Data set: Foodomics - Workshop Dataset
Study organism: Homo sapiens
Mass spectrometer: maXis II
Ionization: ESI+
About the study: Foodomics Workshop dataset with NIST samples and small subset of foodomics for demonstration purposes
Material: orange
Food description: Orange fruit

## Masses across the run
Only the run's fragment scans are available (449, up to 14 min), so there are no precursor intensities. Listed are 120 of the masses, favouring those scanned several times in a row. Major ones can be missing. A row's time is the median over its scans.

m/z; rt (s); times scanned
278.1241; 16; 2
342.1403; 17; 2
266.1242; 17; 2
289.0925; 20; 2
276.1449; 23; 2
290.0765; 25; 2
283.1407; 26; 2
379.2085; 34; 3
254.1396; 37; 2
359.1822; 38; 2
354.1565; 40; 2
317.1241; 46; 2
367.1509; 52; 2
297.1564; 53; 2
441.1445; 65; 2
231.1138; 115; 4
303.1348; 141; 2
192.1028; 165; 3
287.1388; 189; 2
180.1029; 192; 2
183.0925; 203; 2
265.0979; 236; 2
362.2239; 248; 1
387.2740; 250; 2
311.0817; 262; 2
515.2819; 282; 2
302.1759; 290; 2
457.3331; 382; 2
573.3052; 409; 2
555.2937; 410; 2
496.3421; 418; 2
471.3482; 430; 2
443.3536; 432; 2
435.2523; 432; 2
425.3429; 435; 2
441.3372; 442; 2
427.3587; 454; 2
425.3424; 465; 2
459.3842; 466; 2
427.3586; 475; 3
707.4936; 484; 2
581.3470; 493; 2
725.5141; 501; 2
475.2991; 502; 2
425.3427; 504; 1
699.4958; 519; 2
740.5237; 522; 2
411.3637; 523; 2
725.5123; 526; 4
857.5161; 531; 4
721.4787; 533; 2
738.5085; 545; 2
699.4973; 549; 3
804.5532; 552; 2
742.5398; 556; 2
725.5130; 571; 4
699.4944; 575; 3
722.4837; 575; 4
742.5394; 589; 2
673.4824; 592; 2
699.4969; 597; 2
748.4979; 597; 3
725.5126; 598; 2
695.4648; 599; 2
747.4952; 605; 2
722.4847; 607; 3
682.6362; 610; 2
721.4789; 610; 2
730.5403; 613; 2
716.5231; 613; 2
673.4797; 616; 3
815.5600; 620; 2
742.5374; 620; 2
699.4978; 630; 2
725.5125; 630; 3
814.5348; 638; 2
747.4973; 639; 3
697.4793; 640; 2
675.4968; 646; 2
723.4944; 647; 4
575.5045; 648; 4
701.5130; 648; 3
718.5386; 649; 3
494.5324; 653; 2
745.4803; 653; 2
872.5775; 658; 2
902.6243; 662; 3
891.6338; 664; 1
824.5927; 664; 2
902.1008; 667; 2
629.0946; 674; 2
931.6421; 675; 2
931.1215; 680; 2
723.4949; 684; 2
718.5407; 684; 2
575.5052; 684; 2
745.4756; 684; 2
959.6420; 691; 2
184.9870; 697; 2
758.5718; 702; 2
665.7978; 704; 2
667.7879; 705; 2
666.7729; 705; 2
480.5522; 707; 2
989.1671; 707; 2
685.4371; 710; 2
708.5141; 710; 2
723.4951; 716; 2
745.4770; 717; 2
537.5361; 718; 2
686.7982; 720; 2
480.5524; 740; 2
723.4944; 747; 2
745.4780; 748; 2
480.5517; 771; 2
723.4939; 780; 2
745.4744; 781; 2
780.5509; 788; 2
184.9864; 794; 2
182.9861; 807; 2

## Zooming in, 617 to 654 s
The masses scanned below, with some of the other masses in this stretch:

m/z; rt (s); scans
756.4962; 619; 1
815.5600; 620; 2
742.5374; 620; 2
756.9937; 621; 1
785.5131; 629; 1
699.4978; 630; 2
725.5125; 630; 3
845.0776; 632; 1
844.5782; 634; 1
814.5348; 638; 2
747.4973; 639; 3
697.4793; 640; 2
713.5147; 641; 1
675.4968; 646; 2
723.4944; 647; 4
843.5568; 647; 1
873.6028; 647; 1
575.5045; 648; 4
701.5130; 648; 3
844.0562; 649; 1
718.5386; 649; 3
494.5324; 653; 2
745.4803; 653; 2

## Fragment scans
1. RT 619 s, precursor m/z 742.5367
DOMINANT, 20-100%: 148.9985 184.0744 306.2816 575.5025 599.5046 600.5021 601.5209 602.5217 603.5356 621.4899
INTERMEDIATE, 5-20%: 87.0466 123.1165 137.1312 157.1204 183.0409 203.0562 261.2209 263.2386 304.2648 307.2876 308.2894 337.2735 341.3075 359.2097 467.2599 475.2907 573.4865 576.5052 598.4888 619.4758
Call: The ion is C41H77NO8P+. (p = 0.94).
Assigned peaks: 621.4899 C34H70O7P+ (C7H7NO lost); 603.5356 C39H71O4+ (C2H6NO4P lost); 601.5209 C39H69O4+ (C2H8NO4P lost); 600.5021 C38H66NO4+; 599.5046 C39H67O4+; 598.4888 C38H64NO4+; 341.3075 C21H41O3+; 306.2816 C20H36NO+; 304.2648 C20H34NO+; 263.2386 C18H31O+; 184.0744 C5H15NO4P+; 123.1165 C9H15+

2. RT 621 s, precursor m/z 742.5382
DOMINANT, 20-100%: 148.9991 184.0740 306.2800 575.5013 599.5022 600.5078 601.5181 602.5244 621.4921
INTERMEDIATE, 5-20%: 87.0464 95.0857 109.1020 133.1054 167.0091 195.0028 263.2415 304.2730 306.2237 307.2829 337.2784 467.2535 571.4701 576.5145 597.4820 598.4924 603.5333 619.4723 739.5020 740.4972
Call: The ion is C41H77NO8P+. (p = 0.94).
Assigned peaks: 619.4723 C34H68O7P+ (C7H9NO lost); 337.2784 C24H35N+•; 306.2800 C20H36NO+; 306.2237 C22H28N+; 184.0740 C5H15NO4P+; 109.1020 C8H13+; 95.0857 C7H11+

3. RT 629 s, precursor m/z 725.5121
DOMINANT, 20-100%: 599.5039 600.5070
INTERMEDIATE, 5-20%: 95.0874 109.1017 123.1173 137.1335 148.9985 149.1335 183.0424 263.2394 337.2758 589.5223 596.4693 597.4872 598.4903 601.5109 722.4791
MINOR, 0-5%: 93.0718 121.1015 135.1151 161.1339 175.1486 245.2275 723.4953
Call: C41H74O8P+; most likely C41H73O8P as [M+H]+. No structure assigned. (p = 0.97).
Assigned peaks: 599.5039 C39H67O4+ (C2H7O4P lost); 589.5223 C38H69O4+ (C3H5O4P lost); 337.2758 C21H37O3+; 263.2394 C18H31O+; 245.2275 C18H29+; 183.0424 C5H12O5P+; 149.1335 C11H17+; 137.1335 C10H17+; 123.1173 C9H15+; 121.1015 C9H13+; 109.1017 C8H13+

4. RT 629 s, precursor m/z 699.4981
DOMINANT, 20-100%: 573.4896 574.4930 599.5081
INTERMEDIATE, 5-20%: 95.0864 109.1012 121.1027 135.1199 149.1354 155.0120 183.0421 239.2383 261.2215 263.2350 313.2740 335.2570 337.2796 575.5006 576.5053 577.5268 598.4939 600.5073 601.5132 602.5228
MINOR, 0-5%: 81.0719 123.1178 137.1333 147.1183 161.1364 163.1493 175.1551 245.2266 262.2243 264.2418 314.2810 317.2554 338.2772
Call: C39H72O8P+; most likely C39H71O8P as [M+H]+. No structure assigned. (p = 0.94).
Assigned peaks: 599.5081 C39H67O4+; 573.4896 C37H65O4+ (C2H7O4P lost); 313.2740 C19H37O3+; 261.2215 C18H29O+; 245.2266 C18H29+; 239.2383 C16H31O+; 183.0421 C5H12O5P+; 155.0120 C3H8O5P+; 137.1333 C10H17+; 123.1178 C9H15+; 121.1027 C9H13+; 109.1012 C8H13+; 95.0864 C7H11+

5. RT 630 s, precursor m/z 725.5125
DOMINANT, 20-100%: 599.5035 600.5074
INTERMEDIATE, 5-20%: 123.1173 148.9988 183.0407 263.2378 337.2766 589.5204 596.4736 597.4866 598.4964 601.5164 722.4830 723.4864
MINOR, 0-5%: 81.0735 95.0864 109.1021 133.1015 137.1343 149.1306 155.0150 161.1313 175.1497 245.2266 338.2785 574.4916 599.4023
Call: C41H74O8P+; most likely C41H73O8P as [M+H]+. No structure assigned. (p = 0.97).
Assigned peaks: 599.5035 C39H67O4+ (C2H7O4P lost); 589.5204 C38H69O4+ (C3H5O4P lost); 337.2766 C21H37O3+; 263.2378 C18H31O+; 245.2266 C18H29+; 123.1173 C9H15+; 109.1021 C8H13+

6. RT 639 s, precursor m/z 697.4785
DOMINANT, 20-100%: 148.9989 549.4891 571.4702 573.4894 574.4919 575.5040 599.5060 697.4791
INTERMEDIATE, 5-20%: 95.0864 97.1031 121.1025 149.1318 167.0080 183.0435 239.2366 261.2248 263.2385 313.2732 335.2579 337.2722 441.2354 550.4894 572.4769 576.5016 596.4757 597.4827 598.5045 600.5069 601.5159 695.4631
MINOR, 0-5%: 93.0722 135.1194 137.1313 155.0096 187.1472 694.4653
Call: C37H71NaO8P+; most likely C37H71O8P as [M+Na]+. No structure assigned. (p = 0.76).
Assigned peaks: 697.4791 C37H71NaO8P+ precursor; 599.5060 C37H68NaO4+ (H3PO4 lost); 575.5040 C35H68NaO4+ (C2H3O4P lost); 573.4894 C35H66NaO4+ (C2H5O4P lost); 571.4702 C35H64NaO4+ (C2H7O4P lost); 337.2722 C19H38NaO3+; 335.2579 C19H36NaO3+; 263.2385 C18H31O+; 167.0080 C2H9NaO5P+; 148.9989 C2H7NaO4P+; 121.1025 C9H13+; 95.0864 C7H11+

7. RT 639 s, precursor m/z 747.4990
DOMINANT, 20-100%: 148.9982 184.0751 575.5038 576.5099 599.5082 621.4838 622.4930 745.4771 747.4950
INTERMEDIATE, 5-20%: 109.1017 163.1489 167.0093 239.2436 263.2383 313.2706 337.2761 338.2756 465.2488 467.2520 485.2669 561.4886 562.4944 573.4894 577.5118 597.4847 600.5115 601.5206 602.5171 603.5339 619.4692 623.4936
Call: Low-mass fragments fit 163.1489 C12H19+, 109.1017 C8H13+.

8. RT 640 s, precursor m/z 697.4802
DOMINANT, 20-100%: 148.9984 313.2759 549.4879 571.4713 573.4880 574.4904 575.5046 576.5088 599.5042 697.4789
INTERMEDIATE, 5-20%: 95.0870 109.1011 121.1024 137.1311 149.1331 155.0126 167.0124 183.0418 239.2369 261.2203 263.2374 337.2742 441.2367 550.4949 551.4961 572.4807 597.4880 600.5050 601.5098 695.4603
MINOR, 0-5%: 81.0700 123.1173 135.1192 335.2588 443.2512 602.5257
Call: C37H71NaO8P+; most likely C37H71O8P as [M+Na]+. No structure assigned. A better scan would help confirm this. (p = 0.72).
Assigned peaks: 697.4789 C37H71NaO8P+ precursor; 599.5042 C37H68NaO4+ (H3PO4 lost); 575.5046 C35H68NaO4+ (C2H3O4P lost); 573.4880 C35H66NaO4+ (C2H5O4P lost); 571.4713 C35H64NaO4+ (C2H7O4P lost); 313.2759 C19H37O3+; 261.2203 C16H30NaO+; 149.1331 C11H17+; 148.9984 C2H7NaO4P+; 123.1173 C9H15+; 121.1024 C9H13+; 109.1011 C8H13+; 95.0870 C7H11+; 81.0700 C6H9+
Structure candidates for C37H71O8P [M+Na]+, most likely first: 0.29 CCCCCCC=CCCCCCCCC(=O)OC(COC(=O)CCCCCCCCCCCCCCC)COP(=O)(O)OCC; 0.04 CCCCCCCCC=CCCCCCCCC(=O)OC(COC(=O)CCCCCCCCCCCCC)COP(=O)(O)OCC; 0.67 something else

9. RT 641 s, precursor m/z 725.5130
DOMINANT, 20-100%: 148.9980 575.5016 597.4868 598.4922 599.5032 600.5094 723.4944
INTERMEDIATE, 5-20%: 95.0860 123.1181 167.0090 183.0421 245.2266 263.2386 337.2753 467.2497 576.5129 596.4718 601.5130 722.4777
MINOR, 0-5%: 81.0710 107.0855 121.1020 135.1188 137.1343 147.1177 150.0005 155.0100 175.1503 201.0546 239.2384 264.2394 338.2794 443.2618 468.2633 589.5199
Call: Ion formula probably C41H74O8P+.

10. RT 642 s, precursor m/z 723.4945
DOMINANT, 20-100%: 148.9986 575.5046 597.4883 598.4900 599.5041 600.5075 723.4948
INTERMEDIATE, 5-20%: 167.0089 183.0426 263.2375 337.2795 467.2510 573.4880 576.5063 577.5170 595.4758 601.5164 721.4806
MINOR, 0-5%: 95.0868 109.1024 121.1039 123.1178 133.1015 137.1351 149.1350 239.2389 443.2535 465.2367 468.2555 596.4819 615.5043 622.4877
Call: [M+Na]+ of C39H73O8P; a weak lead is CCCCCC=CCC=CCCCCCCCC(=O)OCC(COP(=O)(O)OCC)OC(=O)CCCCCCCCCCCCCCC or something close to it. (p = 0.52). Likely class: Glycerophospholipids.
Assigned peaks: 723.4948 C39H73NaO8P+ precursor; 599.5041 C37H68NaO4+ (C2H5O4P lost); 443.2535 C21H41NaO6P+; 239.2389 C16H31O+; 167.0089 C2H9NaO5P+; 148.9986 C2H7NaO4P+; 109.1024 C8H13+

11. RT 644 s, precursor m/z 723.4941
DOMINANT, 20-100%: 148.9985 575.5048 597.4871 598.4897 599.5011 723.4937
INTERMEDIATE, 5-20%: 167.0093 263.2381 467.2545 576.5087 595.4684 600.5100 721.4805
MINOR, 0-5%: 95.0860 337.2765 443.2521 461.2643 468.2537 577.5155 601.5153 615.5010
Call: [M+Na]+ of C39H73O8P; a weak lead is CCCCCC=CCC=CCCCCCCCC(=O)OCC(COP(=O)(O)OCC)OC(=O)CCCCCCCCCCCCCCC or something close to it. (p = 0.53).
Assigned peaks: 723.4937 C39H73NaO8P+ precursor; 467.2545 C23H41NaO6P+; 337.2765 C21H37O3+; 263.2381 C18H31O+; 167.0093 C2H9NaO5P+; 148.9985 C2H7NaO4P+

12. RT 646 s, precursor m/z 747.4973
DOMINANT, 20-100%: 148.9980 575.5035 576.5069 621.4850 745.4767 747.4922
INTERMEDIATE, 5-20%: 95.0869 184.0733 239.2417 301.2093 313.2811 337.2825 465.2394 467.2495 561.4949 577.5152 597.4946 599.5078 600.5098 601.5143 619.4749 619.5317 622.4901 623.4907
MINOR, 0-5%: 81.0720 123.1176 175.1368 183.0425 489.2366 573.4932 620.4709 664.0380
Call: [M+Na]+ of C41H73O8P; a weak lead is CCCCCC=CCC=CCCCCCCCC(=O)OCC(COP(=O)(O)OCC)OC(=O)CCCCCCCC=CCC=CCCCCC or something close to it. (p = 0.52).
Assigned peaks: 747.4922 C41H73NaO8P+ precursor; 599.5078 C39H67O4+ (C2H6NaO4P lost); 575.5035 C35H68NaO4+ (C6H5O4P lost); 573.4932 C37H65O4+ (C4H8NaO4P lost); 465.2394 C23H39NaO6P+; 148.9980 C2H7NaO4P+; 123.1176 C9H15+; 95.0869 C7H11+

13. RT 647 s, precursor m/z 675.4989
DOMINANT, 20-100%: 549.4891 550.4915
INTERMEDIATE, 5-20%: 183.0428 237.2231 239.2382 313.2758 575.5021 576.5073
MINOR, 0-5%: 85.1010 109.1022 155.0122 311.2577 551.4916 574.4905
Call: [M+H]+ of C37H71O8P; a weak lead is CCCCCCC=CCCCCCCCC(=O)OC(COC(=O)CCCCCCCCCCCCCCC)COP(=O)(O)OCC or something close to it. (p = 0.61).
Assigned peaks: 549.4891 C35H65O4+ (C2H7O4P lost); 313.2758 C19H37O3+; 239.2382 C16H31O+; 237.2231 C16H29O+; 183.0428 C5H12O5P+; 155.0122 C3H8O5P+; 109.1022 C8H13+

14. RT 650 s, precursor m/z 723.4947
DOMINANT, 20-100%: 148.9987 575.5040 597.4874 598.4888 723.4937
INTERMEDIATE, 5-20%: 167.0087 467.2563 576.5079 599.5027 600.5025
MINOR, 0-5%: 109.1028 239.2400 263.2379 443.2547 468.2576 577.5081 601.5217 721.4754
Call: [M+Na]+ of C39H73O8P; a weak lead is CCCCCC=CCC=CCCCCCCCC(=O)OCC(COP(=O)(O)OCC)OC(=O)CCCCCCCCCCCCCCC or something close to it. (p = 0.53).
Assigned peaks: 723.4937 C39H73NaO8P+ precursor; 599.5027 C37H68NaO4+ (C2H5O4P lost); 467.2563 C23H41NaO6P+; 263.2379 C18H31O+; 167.0087 C2H9NaO5P+; 148.9987 C2H7NaO4P+

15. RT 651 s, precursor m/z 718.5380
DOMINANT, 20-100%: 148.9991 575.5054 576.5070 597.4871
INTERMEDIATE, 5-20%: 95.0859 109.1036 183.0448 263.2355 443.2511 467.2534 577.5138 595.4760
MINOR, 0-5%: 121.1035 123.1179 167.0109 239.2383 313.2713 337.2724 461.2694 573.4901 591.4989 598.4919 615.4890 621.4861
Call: Comes out with scan 10, and the two masses fit one molecule, C39H73O8P, as [M+Na]+ there and [M+NH4]+ here. Without that clue: 1-palmitoyl-2-linoleoyl-glycero-3-phosphoethanol, CCCCCC=CCC=CCCCCCCCC(=O)OC(COC(=O)CCCCCCCCCCCCCCC)COP(=O)(O)OCC or a close isomer (C39H73O8P, [M+NH4]+). (p = 0.93).
Assigned peaks: 597.4871 C32H70O7P+ (C7H7NO lost); 575.5054 C37H67O4+; 239.2383 C16H31O+; 183.0448 C12H7O2+; 167.0109 C4H8O5P+; 123.1179 C9H15+; 95.0859 C7H11+
Structure candidates for C39H73O8P [M+NH4]+, most likely first: 0.42 1-palmitoyl-2-linoleoyl-glycero-3-phosphoethanol, CCCCCC=CCC=CCCCCCCCC(=O)OC(COC(=O)CCCCCCCCCCCCCCC)COP(=O)(O)OCC; 0.08 CCCCCC=CCC=CCCCCCCCC(=O)OCC(COP(=O)(O)OCC)OC(=O)CCCCCCCCCCCCCCC; 0.50 something else

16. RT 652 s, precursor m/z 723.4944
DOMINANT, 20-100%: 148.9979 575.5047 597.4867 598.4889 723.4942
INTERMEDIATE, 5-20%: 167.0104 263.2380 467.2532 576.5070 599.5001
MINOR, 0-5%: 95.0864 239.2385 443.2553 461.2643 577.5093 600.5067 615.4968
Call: Appears at about the same time as scan 15, and together they fit one molecule, C39H73O8P, as [M+NH4]+ there and [M+Na]+ here. Without that clue: [M+Na]+ of C39H73O8P; a weak lead is CCCCCC=CCC=CCCCCCCCC(=O)OCC(COP(=O)(O)OCC)OC(=O)CCCCCCCCCCCCCCC or something close to it. (p = 0.53).
Assigned peaks: 723.4942 C39H73NaO8P+ precursor; 263.2380 C18H31O+; 148.9979 C2H7NaO4P+

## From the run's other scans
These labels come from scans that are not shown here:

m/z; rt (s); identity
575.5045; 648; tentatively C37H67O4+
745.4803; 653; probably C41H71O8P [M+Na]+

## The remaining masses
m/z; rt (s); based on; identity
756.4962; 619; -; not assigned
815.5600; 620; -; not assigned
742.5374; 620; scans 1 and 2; C41H77NO8P+
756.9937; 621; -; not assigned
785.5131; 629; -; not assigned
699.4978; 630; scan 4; probably C39H71O8P [M+H]+
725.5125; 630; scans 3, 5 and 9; probably C41H73O8P [M+H]+
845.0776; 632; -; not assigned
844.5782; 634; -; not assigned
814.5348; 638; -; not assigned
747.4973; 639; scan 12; tentatively CCCCCC=CCC=CCCCCCCCC(=O)OCC(COP(=O)(O)OCC)OC(=O)CCCCCCCC=CCC=CCCCCC or an isomer, C41H73O8P [M+Na]+
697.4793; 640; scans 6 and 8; probably C37H71O8P [M+Na]+
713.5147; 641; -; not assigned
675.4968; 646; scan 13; tentatively CCCCCCC=CCCCCCCCC(=O)OC(COC(=O)CCCCCCCCCCCCCCC)COP(=O)(O)OCC or an isomer, C37H71O8P [M+H]+
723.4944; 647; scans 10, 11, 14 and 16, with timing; tentatively CCCCCC=CCC=CCCCCCCCC(=O)OCC(COP(=O)(O)OCC)OC(=O)CCCCCCCCCCCCCCC or an isomer, C39H73O8P [M+Na]+, though it may just be [M+Na]+ of the molecule that gives 718.5386 (C39H73O8P)
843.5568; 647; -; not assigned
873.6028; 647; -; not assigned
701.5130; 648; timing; probably [M+H]+ of the molecule that gives 718.5386 (C39H73O8P)
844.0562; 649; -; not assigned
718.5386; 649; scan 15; 1-palmitoyl-2-linoleoyl-glycero-3-phosphoethanol or an isomer, C39H73O8P [M+NH4]+
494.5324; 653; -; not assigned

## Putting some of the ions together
- At 649 s, 2 masses probably come from one molecule, 1-palmitoyl-2-linoleoyl-glycero-3-phosphoethanol or an isomer (C39H73O8P): 718.5386 [M+NH4]+ and 701.5130 [M+H]+.